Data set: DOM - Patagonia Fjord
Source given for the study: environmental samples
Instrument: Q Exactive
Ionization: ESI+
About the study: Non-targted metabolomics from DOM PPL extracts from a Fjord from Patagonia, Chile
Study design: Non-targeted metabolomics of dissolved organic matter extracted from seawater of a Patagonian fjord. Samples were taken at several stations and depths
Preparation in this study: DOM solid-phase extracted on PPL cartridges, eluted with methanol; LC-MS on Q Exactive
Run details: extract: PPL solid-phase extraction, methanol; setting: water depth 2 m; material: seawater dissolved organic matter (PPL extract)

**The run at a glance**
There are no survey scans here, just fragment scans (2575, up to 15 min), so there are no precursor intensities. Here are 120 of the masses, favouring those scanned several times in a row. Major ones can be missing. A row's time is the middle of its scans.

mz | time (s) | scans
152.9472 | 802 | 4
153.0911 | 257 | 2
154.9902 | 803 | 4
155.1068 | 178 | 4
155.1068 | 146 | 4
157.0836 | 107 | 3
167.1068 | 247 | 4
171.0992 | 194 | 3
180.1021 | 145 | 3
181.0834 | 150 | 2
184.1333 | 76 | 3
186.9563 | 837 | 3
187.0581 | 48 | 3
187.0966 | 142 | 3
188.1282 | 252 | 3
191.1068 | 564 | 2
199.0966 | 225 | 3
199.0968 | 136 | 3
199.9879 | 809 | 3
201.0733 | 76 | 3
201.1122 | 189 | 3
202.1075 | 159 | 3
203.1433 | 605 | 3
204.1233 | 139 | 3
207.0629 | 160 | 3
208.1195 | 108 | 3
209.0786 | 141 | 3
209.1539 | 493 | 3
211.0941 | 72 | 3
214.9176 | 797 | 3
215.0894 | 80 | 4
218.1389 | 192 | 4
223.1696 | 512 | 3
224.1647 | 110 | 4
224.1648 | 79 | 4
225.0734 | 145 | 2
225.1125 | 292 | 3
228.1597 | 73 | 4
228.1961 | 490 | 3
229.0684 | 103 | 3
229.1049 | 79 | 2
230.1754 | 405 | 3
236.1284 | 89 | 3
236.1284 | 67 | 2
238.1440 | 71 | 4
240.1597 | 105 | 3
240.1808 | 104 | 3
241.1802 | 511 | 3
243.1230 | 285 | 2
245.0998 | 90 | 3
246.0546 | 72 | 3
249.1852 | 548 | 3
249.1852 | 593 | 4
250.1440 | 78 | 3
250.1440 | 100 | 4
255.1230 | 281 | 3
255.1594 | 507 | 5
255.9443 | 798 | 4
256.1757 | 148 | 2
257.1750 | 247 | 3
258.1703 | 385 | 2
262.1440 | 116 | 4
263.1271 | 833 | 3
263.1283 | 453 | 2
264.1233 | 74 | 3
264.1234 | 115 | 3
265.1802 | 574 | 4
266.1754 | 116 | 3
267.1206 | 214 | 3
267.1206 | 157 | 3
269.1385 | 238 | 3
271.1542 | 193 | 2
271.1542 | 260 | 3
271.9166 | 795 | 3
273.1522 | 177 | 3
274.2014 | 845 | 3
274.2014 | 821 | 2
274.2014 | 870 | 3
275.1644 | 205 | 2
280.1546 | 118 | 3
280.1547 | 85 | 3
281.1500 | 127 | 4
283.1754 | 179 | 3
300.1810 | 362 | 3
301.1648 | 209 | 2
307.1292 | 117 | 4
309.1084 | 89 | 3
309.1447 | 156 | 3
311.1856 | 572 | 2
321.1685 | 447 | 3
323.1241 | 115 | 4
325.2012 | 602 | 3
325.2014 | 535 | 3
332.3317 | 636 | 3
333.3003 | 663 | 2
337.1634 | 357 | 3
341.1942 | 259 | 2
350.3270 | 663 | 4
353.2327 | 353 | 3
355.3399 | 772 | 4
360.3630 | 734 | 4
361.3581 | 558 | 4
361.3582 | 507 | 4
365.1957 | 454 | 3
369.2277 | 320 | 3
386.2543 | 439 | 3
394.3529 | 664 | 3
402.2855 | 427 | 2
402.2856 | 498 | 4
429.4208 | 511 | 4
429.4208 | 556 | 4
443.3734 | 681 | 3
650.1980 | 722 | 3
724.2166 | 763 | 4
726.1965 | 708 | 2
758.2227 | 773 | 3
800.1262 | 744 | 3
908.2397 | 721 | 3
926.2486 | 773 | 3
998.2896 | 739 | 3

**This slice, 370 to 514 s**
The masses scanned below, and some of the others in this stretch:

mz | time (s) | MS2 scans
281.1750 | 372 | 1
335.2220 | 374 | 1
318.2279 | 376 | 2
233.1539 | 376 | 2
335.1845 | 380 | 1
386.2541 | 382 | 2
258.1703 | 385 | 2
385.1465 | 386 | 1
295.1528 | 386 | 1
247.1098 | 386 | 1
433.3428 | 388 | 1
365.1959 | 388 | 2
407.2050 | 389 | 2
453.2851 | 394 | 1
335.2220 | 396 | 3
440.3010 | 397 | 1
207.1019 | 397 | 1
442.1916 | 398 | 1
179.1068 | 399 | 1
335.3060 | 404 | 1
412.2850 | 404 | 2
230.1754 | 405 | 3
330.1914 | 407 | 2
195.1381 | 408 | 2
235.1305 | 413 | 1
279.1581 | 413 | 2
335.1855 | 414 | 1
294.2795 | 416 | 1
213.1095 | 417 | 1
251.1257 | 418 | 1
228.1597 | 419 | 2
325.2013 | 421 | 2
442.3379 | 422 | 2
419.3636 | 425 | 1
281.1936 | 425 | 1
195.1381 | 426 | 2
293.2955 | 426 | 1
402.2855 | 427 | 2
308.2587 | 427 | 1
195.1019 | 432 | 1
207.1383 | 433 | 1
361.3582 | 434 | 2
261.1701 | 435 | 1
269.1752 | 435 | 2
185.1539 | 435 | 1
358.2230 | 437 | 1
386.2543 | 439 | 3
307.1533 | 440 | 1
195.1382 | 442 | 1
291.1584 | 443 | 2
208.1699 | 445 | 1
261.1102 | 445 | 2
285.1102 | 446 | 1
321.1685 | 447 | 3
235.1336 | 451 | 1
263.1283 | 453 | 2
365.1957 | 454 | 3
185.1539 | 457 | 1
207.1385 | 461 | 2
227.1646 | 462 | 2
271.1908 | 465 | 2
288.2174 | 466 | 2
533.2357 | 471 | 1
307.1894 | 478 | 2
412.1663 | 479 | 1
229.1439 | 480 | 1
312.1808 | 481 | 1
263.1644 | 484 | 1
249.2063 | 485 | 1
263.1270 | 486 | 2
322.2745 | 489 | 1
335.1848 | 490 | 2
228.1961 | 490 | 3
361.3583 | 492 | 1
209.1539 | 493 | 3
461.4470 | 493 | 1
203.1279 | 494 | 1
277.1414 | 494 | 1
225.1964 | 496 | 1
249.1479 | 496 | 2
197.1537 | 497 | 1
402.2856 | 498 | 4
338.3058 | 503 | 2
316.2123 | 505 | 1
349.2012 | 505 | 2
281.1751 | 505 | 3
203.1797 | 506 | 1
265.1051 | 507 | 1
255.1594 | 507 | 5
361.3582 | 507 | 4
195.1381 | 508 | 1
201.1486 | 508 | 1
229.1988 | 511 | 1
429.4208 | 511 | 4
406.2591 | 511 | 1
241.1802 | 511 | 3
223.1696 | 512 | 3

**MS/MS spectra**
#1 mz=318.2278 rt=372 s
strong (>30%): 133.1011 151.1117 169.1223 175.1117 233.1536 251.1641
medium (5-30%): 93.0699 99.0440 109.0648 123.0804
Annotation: Ion C16H32NO5+, likely [M+NH4]+ of C16H28O5; structure open.
Peaks:
  93.0699: C7H9+
  99.0440: C5H7O2+
  109.0648: C7H9O+
  151.1117: C10H15O+
  169.1223: C10H17O2+ loss of C6H15NO3
  233.1536: C15H21O2+
  251.1641: C15H23O3+

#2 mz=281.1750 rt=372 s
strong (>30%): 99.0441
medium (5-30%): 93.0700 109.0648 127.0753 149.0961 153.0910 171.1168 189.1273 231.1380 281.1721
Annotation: Ion C16H25O4+, likely [M+H]+ of C16H24O4; structure open.
Peaks:
  93.0700: C7H9+ loss of C9H16O4
  99.0441: C5H7O2+ loss of C11H18O2
  109.0648: C7H9O+ loss of C9H16O3
  127.0753: C7H11O2+ loss of C9H14O2
  153.0910: C9H13O2+ loss of C7H12O2
  171.1168: C13H15+
  189.1273: C13H17O+ loss of C3H8O3
  231.1380: C15H19O2+
  281.1721: precursor

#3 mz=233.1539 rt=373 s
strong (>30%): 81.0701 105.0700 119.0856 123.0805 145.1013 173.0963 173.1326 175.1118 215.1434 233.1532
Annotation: Ion formula C15H21O2+; adduct and structure open.
Peaks:
  81.0701: C6H9+ loss of C9H12O2
  105.0700: C8H9+ loss of C7H12O2
  119.0856: C9H11+ loss of C6H10O2
  145.1013: C11H13+ loss of C4H8O2
  173.0963: C12H13O+ loss of C3H8O
  173.1326: C13H17+ loss of C2H4O2
  175.1118: C12H15O+ loss of C3H6O
  215.1434: C15H19O+ loss of H2O
  233.1532: precursor

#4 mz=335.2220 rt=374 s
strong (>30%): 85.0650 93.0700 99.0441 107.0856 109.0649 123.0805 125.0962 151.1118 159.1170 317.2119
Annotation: Ion formula C20H31O4+; adduct and structure open.
Peaks:
  85.0650: C5H9O+
  93.0700: C7H9+
  99.0441: C5H7O2+
  107.0856: C8H11+
  109.0649: C7H9O+
  125.0962: C8H13O+
  151.1118: C10H15O+ loss of C10H16O3
  159.1170: C12H15+ loss of C8H16O4
  317.2119: C20H29O3+ loss of H2O

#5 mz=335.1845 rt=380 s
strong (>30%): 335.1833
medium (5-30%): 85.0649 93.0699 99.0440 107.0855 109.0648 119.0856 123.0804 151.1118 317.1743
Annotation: Ion formula probably C17H28NaO5+. This ion alone may not settle the call.
Peaks:
  85.0649: C5H9O+
  93.0699: C7H9+
  99.0440: C5H7O2+
  107.0855: C8H11+
  109.0648: C7H9O+
  119.0856: C9H11+
  151.1118: C10H15O+ loss of C7H13NaO4
  335.1833: precursor

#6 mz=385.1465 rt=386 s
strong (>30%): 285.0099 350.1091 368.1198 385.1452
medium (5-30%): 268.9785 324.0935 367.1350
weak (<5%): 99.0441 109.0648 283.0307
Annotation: Losses from the precursor: NH3 to 368.1198, H2O + NH3 to 350.1091.

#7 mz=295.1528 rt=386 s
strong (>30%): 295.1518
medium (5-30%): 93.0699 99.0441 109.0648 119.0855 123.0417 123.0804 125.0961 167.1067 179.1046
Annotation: Ranked ion formulas (unconfirmed): C14H24NaO5+ 0.14. Fragments with one fitting formula: 167.1067 C10H15O2+, 125.0961 C8H13O+, 119.0855 C9H11+, 109.0648 C7H9O+, 99.0441 C5H7O2+, 93.0699 C7H9+.

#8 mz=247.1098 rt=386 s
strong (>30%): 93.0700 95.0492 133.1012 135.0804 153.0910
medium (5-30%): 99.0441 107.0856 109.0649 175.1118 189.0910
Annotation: Ranked ion formulas (unconfirmed): C11H20O4P+ 0.33. Fragments with one fitting formula: 153.0910 C9H13O2+, 109.0649 C7H9O+, 107.0856 C8H11+, 99.0441 C5H7O2+, 95.0492 C6H7O+, 93.0700 C7H9+.

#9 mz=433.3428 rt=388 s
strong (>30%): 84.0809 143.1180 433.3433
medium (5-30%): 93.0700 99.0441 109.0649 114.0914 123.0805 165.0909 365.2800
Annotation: Ion formula probably C26H45N2O3+.
Peaks:
  84.0809: C5H10N+
  93.0700: C7H9+
  99.0441: C5H7O2+
  109.0649: C7H9O+
  114.0914: C6H12NO+
  143.1180: C7H15N2O+
  165.0909: C10H13O2+
  365.2800: C21H37N2O3+ loss of C5H8
  433.3433: precursor

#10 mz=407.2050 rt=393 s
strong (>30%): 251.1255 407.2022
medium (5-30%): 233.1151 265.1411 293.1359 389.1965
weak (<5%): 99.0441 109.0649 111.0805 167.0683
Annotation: Ion C20H32NaO7+, likely [M+Na]+ of C20H32O7; structure open. A better scan would help confirm this.
Peaks:
  99.0441: C5H7O2+
  109.0649: C7H9O+
  111.0805: C7H11O+
  167.0683: C7H12NaO3+
  233.1151: C12H18NaO3+ loss of C8H14O4
  251.1255: C12H20NaO4+ loss of C8H12O3
  265.1411: C13H22NaO4+ loss of C7H10O3
  293.1359: C14H22NaO5+ loss of C6H10O2
  407.2022: precursor

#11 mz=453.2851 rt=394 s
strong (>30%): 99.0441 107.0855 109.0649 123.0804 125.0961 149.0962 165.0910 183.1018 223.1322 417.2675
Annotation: Ion formula probably C25H41O7+.
Peaks:
  99.0441: C5H7O2+
  107.0855: C8H11+
  109.0649: C7H9O+
  125.0961: C8H13O+
  165.0910: C10H13O2+
  183.1018: C10H15O3+
  223.1322: C13H19O3+

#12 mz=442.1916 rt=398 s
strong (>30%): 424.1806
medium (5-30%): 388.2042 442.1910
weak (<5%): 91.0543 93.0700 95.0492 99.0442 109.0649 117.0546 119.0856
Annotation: Ranked ion formulas (unconfirmed): C17H32NO12+ 0.77; C23H34Cl2NO3+ 0.08. The first would be C17H31NO12 as [M+H]+. Under C17H32NO12+: peaks explained: 424.1806 C17H30NO11+, 119.0856 C9H11+, 95.0492 C6H7O+, 91.0543 C7H7+. Losses from the precursor: H2O to 424.1806.

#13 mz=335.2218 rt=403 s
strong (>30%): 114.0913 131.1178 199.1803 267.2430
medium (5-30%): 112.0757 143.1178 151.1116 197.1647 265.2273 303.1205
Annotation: Ion formula C20H31O4+; adduct and structure open. A better scan would help confirm this. Some main peaks are unassigned, so the spectrum may be mixed.

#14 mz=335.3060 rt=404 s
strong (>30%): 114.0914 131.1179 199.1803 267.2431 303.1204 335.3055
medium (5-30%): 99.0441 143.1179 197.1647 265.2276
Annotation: Ranked ion formulas (unconfirmed): C21H39N2O+ 0.46. Losses from the precursor: C5H8 to 267.2431. Fragments with one fitting formula: 143.1179 C7H15N2O+, 131.1179 C6H15N2O+, 114.0914 C6H12NO+, 99.0441 C5H7O2+.

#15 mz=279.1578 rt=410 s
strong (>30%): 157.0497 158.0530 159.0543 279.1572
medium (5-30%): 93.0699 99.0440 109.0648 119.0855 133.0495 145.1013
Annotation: Ion formula probably C14H24NaO4+. A better scan would help confirm this.
Peaks:
  93.0699: C7H9+ loss of C7H15NaO4
  99.0440: C5H7O2+ loss of C9H17NaO2
  109.0648: C7H9O+ loss of C7H15NaO3
  119.0855: C9H11+
  133.0495: C5H9O4+ loss of C9H15Na
  145.1013: C11H13+
  157.0497: C7H9O4+ loss of C7H15Na
  279.1572: precursor

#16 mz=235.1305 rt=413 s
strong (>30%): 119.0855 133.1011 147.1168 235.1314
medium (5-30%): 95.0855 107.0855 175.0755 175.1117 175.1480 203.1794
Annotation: Ion formula probably C12H20NaO3+.
Peaks:
  95.0855: C7H11+ loss of C5H9NaO3
  107.0855: C8H11+ loss of C4H9NaO3
  119.0855: C9H11+
  147.1168: C11H15+
  175.1117: C12H15O+
  235.1314: precursor

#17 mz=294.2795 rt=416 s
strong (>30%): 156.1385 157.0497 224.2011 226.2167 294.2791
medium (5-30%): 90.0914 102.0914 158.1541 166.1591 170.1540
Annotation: Losses from the precursor: C5H8 to 226.2167. Fragments with one fitting formula: 170.1540 C10H20NO+, 166.1591 C11H20N+, 158.1541 C9H20NO+, 156.1385 C9H18NO+, 102.0914 C5H12NO+, 90.0914 C4H12NO+.

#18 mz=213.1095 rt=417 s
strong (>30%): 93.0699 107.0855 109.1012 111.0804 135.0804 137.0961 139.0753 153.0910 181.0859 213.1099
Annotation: Ion formula probably C9H18NaO4+.
Peaks:
  93.0699: C7H9+
  107.0855: C8H11+
  109.1012: C8H13+
  111.0804: C7H11O+
  137.0961: C9H13O+
  139.0753: C8H11O2+
  153.0910: C9H13O2+
  213.1099: precursor

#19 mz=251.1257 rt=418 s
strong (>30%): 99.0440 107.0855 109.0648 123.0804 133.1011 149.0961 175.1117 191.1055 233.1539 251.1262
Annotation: Ion C12H20NaO4+, likely [M+Na]+ of C12H20O4; structure open.
Peaks:
  99.0440: C5H7O2+ loss of C7H13NaO2
  107.0855: C8H11+ loss of C4H9NaO4
  109.0648: C7H9O+ loss of C5H11NaO3
  175.1117: C12H15O+
  251.1262: precursor

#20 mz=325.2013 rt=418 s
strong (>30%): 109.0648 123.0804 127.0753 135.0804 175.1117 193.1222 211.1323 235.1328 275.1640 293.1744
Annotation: Ion formula probably C18H29O5+.
Peaks:
  109.0648: C7H9O+
  127.0753: C7H11O2+ loss of C11H18O3
  175.1117: C12H15O+ loss of C6H14O4
  193.1222: C12H17O2+ loss of C6H12O3
  211.1323: C12H19O3+ loss of C6H10O2
  235.1328: C14H19O3+ loss of C4H10O2
  275.1640: C17H23O3+
  293.1744: C17H25O4+ loss of CH4O

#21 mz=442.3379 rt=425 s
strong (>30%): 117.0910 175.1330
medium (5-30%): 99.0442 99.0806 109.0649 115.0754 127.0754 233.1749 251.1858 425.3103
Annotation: Likely PPG (7), CC(O)COC(C)COC(C)COC(C)COC(C)COC(C)COC(C)CO or a close isomer (C21H44O8, [M+NH4]+). Class: Organooxygen compounds.
Chance of each structure for C21H44O8 [M+NH4]+:
  PPG (7), CC(O)COC(C)COC(C)COC(C)COC(C)COC(C)COC(C)CO 0.43
  OCCCOCCCOCCCOCCCOCCCOCCCOCCCO 0.10
  CC(O)COCC(C)OCC(C)OCC(C)OCC(C)OCC(C)OCC(C)O 0.07
  other 0.40
Peaks:
  99.0442: C5H7O2+
  99.0806: C6H11O+
  109.0649: C7H9O+
  115.0754: C6H11O2+
  117.0910: C6H13O2+
  127.0754: C7H11O2+
  175.1330: C9H19O3+
  233.1749: C12H25O4+
  251.1858: C12H27O5+ loss of C9H21NO3
  425.3103: C21H45O8+ loss of NH3

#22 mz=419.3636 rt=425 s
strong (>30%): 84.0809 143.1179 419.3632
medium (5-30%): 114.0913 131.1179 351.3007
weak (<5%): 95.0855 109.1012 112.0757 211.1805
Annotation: Ion C26H47N2O2+, likely [M+H]+ of C26H46N2O2; structure open.
Peaks:
  84.0809: C5H10N+
  114.0913: C6H12NO+
  131.1179: C6H15N2O+
  143.1179: C7H15N2O+
  211.1805: C12H23N2O+
  351.3007: C21H39N2O2+ loss of C5H8
  419.3632: precursor

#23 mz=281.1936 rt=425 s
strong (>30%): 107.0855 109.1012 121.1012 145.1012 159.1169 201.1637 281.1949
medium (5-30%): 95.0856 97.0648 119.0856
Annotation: Ranked ion formulas (unconfirmed): C17H29OS+ 0.34. Fragments with one fitting formula: 119.0856 C9H11+, 109.1012 C8H13+, 107.0855 C8H11+, 97.0648 C6H9O+, 95.0856 C7H11+.

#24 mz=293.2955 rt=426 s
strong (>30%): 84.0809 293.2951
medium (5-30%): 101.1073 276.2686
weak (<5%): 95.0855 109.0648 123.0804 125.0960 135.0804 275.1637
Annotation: Ranked ion formulas (unconfirmed): C19H37N2+ 0.83. The first would be C19H36N2 as [M+H]+. Under C19H37N2+: assigned product ions: 276.2686 C19H34N+, 101.1073 C5H13N2+, 95.0855 C7H11+, 84.0809 C5H10N+. Losses from the precursor: NH3 to 276.2686.

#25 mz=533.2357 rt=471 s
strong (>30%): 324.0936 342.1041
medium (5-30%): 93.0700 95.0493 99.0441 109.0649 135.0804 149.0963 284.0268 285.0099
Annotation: Ranked ion formulas (unconfirmed): C23H37N2O12+ 0.20. Fragments with one fitting formula: 109.0649 C7H9O+, 99.0441 C5H7O2+, 95.0493 C6H7O+, 93.0700 C7H9+.

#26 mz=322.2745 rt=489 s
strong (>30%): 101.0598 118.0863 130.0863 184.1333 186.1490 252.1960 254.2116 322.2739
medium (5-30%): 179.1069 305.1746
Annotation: Ion C20H36NO2+, likely [M+H]+ of C20H35NO2; structure open.
Peaks:
  101.0598: C5H9O2+
  118.0863: C5H12NO2+
  130.0863: C6H12NO2+ loss of C14H24
  179.1069: C11H15O2+ loss of C9H21N
  184.1333: C10H18NO2+ loss of C10H18
  186.1490: C10H20NO2+ loss of C10H16
  252.1960: C15H26NO2+ loss of C5H10
  254.2116: C15H28NO2+ loss of C5H8
  322.2739: precursor

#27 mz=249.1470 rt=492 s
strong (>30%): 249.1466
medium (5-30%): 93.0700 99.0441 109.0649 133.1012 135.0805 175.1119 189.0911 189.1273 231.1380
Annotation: Ion formula C13H22NaO3+; adduct and structure open. This ion alone may not settle the call.
Peaks:
  93.0700: C7H9+ loss of C6H13NaO3
  99.0441: C5H7O2+ loss of C8H15NaO
  109.0649: C7H9O+ loss of C6H13NaO2
  175.1119: C12H15O+
  189.1273: C13H17O+
  249.1466: precursor

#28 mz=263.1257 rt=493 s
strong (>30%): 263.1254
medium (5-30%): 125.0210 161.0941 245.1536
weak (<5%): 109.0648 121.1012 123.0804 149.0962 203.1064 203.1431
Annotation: Ion C13H20NaO4+, likely [M+Na]+ of C13H20O4; structure open.
Peaks:
  109.0648: C7H9O+ loss of C6H11NaO3
  125.0210: C4H6NaO3+ loss of C9H14O
  161.0941: C9H14NaO+ loss of C4H6O3
  203.1064: C13H15O2+
  263.1254: precursor

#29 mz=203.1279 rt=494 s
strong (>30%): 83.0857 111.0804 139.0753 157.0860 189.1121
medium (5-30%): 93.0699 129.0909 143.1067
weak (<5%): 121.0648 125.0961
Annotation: Ion C10H19O4+, likely [M+H]+ of C10H18O4; structure open. Class: Fatty Acyls.
Chance of each structure for C10H18O4 [M+H]+:
  8-ethoxy-8-oxooctanoic acid, CCOC(=O)CCCCCCC(=O)O 0.18
  Dimethyl suberate, COC(=O)CCCCCCC(=O)OC 0.13
  Sebacic acid, O=C(O)CCCCCCCCC(=O)O 0.09
  COC(=O)CCCCCCCC(=O)O 0.08
  other 0.52
Peaks:
  83.0857: C6H11+ loss of C4H8O4
  93.0699: C7H9+
  111.0804: C7H11O+ loss of C3H8O3
  121.0648: C8H9O+
  125.0961: C8H13O+ loss of C2H6O3
  129.0909: C7H13O2+ loss of C3H6O2
  139.0753: C8H11O2+
  143.1067: C8H15O2+ loss of C2H4O2
  157.0860: C8H13O3+ loss of C2H6O
  189.1121: C9H17O4+ loss of CH2

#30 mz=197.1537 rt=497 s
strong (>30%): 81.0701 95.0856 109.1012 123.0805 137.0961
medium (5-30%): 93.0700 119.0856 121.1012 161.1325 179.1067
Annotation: Ion formula C12H21O2+; adduct and structure open.
Peaks:
  81.0701: C6H9+ loss of C6H12O2
  93.0700: C7H9+ loss of C5H12O2
  95.0856: C7H11+ loss of C5H10O2
  109.1012: C8H13+ loss of C4H8O2
  119.0856: C9H11+
  137.0961: C9H13O+ loss of C3H8O
  161.1325: C12H17+ loss of 2 H2O

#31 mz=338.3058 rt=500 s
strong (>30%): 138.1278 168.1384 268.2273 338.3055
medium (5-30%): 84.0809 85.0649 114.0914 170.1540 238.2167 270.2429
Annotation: Ion formula C21H40NO2+; adduct and structure open.
Peaks:
  84.0809: C5H10N+
  85.0649: C5H9O+
  114.0914: C6H12NO+
  138.1278: C9H16N+
  168.1384: C10H18NO+ loss of C11H22O
  170.1540: C10H20NO+ loss of C11H20O
  238.2167: C15H28NO+ loss of C6H12O
  268.2273: C16H30NO2+ loss of C5H10
  270.2429: C16H32NO2+ loss of C5H8
  338.3055: precursor

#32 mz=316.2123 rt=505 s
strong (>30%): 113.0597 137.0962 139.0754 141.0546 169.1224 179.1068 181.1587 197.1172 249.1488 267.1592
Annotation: Ion C16H30NO5+, likely [M+NH4]+ of C16H26O5; structure open.
Peaks:
  113.0597: C6H9O2+
  137.0962: C9H13O+ loss of C7H17NO4
  139.0754: C8H11O2+ loss of C8H19NO3
  141.0546: C7H9O3+ loss of C9H21NO2
  169.1224: C10H17O2+ loss of C6H13NO3
  181.1587: C12H21O+ loss of C4H9NO4
  197.1172: C11H17O3+ loss of C5H13NO2
  249.1488: C15H21O3+
  267.1592: C15H23O4+

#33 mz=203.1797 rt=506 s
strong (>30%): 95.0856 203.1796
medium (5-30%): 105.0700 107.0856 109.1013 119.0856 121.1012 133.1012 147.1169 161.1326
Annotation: Ion formula C15H23+; adduct and structure open.
Peaks:
  95.0856: C7H11+ loss of C8H12
  105.0700: C8H9+ loss of C7H14
  107.0856: C8H11+ loss of C7H12
  109.1013: C8H13+ loss of C7H10
  119.0856: C9H11+ loss of C6H12
  147.1169: C11H15+ loss of C4H8
  161.1326: C12H17+ loss of C3H6
  203.1796: precursor

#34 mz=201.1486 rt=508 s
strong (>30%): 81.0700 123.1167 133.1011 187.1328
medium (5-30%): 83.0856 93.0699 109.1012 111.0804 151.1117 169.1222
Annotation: Ion formula C11H21O3+; adduct and structure open. Class: Fatty Acyls.
Peaks:
  81.0700: C6H9+ loss of C5H12O3
  83.0856: C6H11+ loss of C5H10O3
  93.0699: C7H9+
  109.1012: C8H13+ loss of C3H8O3
  111.0804: C7H11O+ loss of C4H10O2
  123.1167: C9H15+ loss of C2H6O3
  151.1117: C10H15O+
  169.1222: C10H17O2+ loss of CH4O
  187.1328: C10H19O3+ loss of CH2

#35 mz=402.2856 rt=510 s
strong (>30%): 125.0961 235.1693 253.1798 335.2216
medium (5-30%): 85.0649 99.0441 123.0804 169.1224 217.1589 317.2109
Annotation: Ion C21H40NO6+, likely [M+NH4]+ of C21H36O6; structure open.
Peaks:
  85.0649: C5H9O+
  99.0441: C5H7O2+
  125.0961: C8H13O+
  169.1224: C10H17O2+
  217.1589: C15H21O+
  253.1798: C15H25O3+ loss of C6H15NO3
  317.2109: C20H29O3+
  335.2216: C20H31O4+

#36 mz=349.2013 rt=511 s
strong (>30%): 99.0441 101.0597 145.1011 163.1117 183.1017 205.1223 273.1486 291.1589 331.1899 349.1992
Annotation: Ion formula C20H29O5+; adduct and structure open.
Peaks:
  99.0441: C5H7O2+
  101.0597: C5H9O2+
  145.1011: C11H13+
  163.1117: C11H15O+ loss of C9H14O4
  183.1017: C10H15O3+ loss of C10H14O2
  205.1223: C13H17O2+ loss of C7H12O3
  273.1486: C17H21O3+ loss of C3H8O2
  291.1589: C17H23O4+ loss of C3H6O
  331.1899: C20H27O4+ loss of H2O
  349.1992: precursor

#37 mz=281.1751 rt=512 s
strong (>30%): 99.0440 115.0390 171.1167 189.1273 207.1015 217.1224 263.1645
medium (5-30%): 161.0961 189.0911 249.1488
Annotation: Ion formula C16H25O4+; adduct and structure open.
Peaks:
  99.0440: C5H7O2+ loss of C11H18O2
  115.0390: C5H7O3+ loss of C11H18O
  161.0961: C11H13O+ loss of C5H12O3
  171.1167: C13H15+
  189.1273: C13H17O+ loss of C3H8O3
  207.1015: C12H15O3+ loss of C4H10O
  217.1224: C14H17O2+
  249.1488: C15H21O3+ loss of CH4O
  263.1645: C16H23O3+ loss of H2O

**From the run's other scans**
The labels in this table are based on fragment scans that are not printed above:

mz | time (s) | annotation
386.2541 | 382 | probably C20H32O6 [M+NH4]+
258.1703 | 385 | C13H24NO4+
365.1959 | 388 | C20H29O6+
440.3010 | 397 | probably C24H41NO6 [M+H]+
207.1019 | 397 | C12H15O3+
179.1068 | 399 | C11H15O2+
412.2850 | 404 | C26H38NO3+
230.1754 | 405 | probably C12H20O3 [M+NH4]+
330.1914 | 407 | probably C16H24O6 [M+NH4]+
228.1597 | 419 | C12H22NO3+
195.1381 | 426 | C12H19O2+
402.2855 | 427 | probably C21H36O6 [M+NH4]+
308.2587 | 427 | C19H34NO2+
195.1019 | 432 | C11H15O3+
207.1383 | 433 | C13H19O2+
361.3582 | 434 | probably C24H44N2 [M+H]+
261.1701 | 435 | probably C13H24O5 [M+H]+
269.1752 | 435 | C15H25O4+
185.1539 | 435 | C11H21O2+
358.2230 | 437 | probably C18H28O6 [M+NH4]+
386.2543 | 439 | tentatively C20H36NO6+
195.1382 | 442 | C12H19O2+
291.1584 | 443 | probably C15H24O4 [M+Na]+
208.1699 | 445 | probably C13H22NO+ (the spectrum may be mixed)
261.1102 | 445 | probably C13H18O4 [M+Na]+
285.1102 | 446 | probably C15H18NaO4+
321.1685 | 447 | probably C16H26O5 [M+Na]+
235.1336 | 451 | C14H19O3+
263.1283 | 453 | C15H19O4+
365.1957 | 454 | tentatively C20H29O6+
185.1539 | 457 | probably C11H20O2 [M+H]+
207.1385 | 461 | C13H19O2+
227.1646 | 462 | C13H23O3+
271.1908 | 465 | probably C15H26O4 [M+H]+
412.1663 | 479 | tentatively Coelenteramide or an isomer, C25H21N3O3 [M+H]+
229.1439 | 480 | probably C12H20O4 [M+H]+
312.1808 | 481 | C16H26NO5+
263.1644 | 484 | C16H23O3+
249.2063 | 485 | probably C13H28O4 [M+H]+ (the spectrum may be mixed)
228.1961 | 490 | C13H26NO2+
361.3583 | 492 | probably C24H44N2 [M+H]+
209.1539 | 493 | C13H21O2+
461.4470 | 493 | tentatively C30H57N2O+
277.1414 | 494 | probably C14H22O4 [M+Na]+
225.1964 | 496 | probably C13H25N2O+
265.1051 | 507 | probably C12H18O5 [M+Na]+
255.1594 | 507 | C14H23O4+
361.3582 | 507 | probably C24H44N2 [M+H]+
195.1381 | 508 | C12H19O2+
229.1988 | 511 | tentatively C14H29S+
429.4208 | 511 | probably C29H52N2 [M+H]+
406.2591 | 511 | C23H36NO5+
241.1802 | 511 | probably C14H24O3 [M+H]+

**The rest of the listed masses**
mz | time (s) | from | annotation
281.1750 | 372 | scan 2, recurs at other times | probably C16H24O4 [M+H]+ (perhaps background, or a peak's tail)
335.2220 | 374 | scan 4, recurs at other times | C20H31O4+ (perhaps background, or a peak's tail)
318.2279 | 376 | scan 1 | probably C16H28O5 [M+NH4]+
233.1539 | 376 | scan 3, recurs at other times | C15H21O2+ (perhaps background, or a peak's tail)
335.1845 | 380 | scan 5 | tentatively C17H28NaO5+
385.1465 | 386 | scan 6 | no label
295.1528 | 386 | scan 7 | no label
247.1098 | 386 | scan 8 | no label
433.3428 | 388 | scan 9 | tentatively C26H45N2O3+
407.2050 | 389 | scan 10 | probably C20H32O7 [M+Na]+
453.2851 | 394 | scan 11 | tentatively C25H41O7+
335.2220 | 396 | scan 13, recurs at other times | probably C20H31O4+ (the spectrum may be mixed) (perhaps background, or a peak's tail)
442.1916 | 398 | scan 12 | no label
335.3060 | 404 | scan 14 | no label
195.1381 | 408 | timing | probably [M+H-H2O]+ of the molecule that gives 230.1754 (C12H20O3)
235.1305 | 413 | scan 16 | tentatively C12H20NaO3+
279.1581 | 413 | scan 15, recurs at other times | tentatively C14H24NaO4+ (perhaps background, or a peak's tail)
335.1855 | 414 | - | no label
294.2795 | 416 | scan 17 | no label
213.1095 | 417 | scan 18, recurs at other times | tentatively C9H18NaO4+ (perhaps background, or a peak's tail)
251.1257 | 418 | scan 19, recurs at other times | probably C12H20O4 [M+Na]+ (perhaps background, or a peak's tail)
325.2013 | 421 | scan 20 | tentatively C18H29O5+
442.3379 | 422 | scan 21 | likely PPG (7) or an isomer, C21H44O8 [M+NH4]+, usually a lab contaminant
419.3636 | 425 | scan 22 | probably C26H46N2O2 [M+H]+
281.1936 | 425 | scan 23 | no label
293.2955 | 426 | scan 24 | no label
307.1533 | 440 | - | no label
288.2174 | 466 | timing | probably [M+NH4]+ of the molecule that gives 271.1908 (C15H26O4)
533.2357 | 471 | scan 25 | no label
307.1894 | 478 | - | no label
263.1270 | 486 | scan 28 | probably C13H20O4 [M+Na]+
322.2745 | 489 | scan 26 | probably C20H35NO2 [M+H]+
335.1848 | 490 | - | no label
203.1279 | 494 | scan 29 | probably C10H18O4 [M+H]+
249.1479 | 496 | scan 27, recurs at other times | probably C13H22NaO3+ (perhaps background, or a peak's tail)
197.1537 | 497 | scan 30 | C12H21O2+
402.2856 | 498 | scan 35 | probably C21H36O6 [M+NH4]+
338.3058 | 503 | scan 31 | C21H40NO2+
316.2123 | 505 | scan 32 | probably C16H26O5 [M+NH4]+
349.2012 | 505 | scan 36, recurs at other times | C20H29O5+ (perhaps background, or a peak's tail)
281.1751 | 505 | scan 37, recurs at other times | C16H25O4+ (perhaps background, or a peak's tail)
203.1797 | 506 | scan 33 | C15H23+
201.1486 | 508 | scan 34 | C11H21O3+
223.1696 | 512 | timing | probably [M+H-H2O]+ of the molecule that gives 241.1802 (C14H24O3)

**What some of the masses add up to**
- At 405 s, 2 masses probably come from one molecule, C12H20O3: 230.1754 [M+NH4]+ and 195.1381 [M+H-H2O]+.
- At 465 s, 2 masses probably come from one molecule, C15H26O4: 271.1908 [M+H]+ and 288.2174 [M+NH4]+.
- At 511 s, 2 masses probably come from one molecule, C14H24O3: 241.1802 [M+H]+ and 223.1696 [M+H-H2O]+.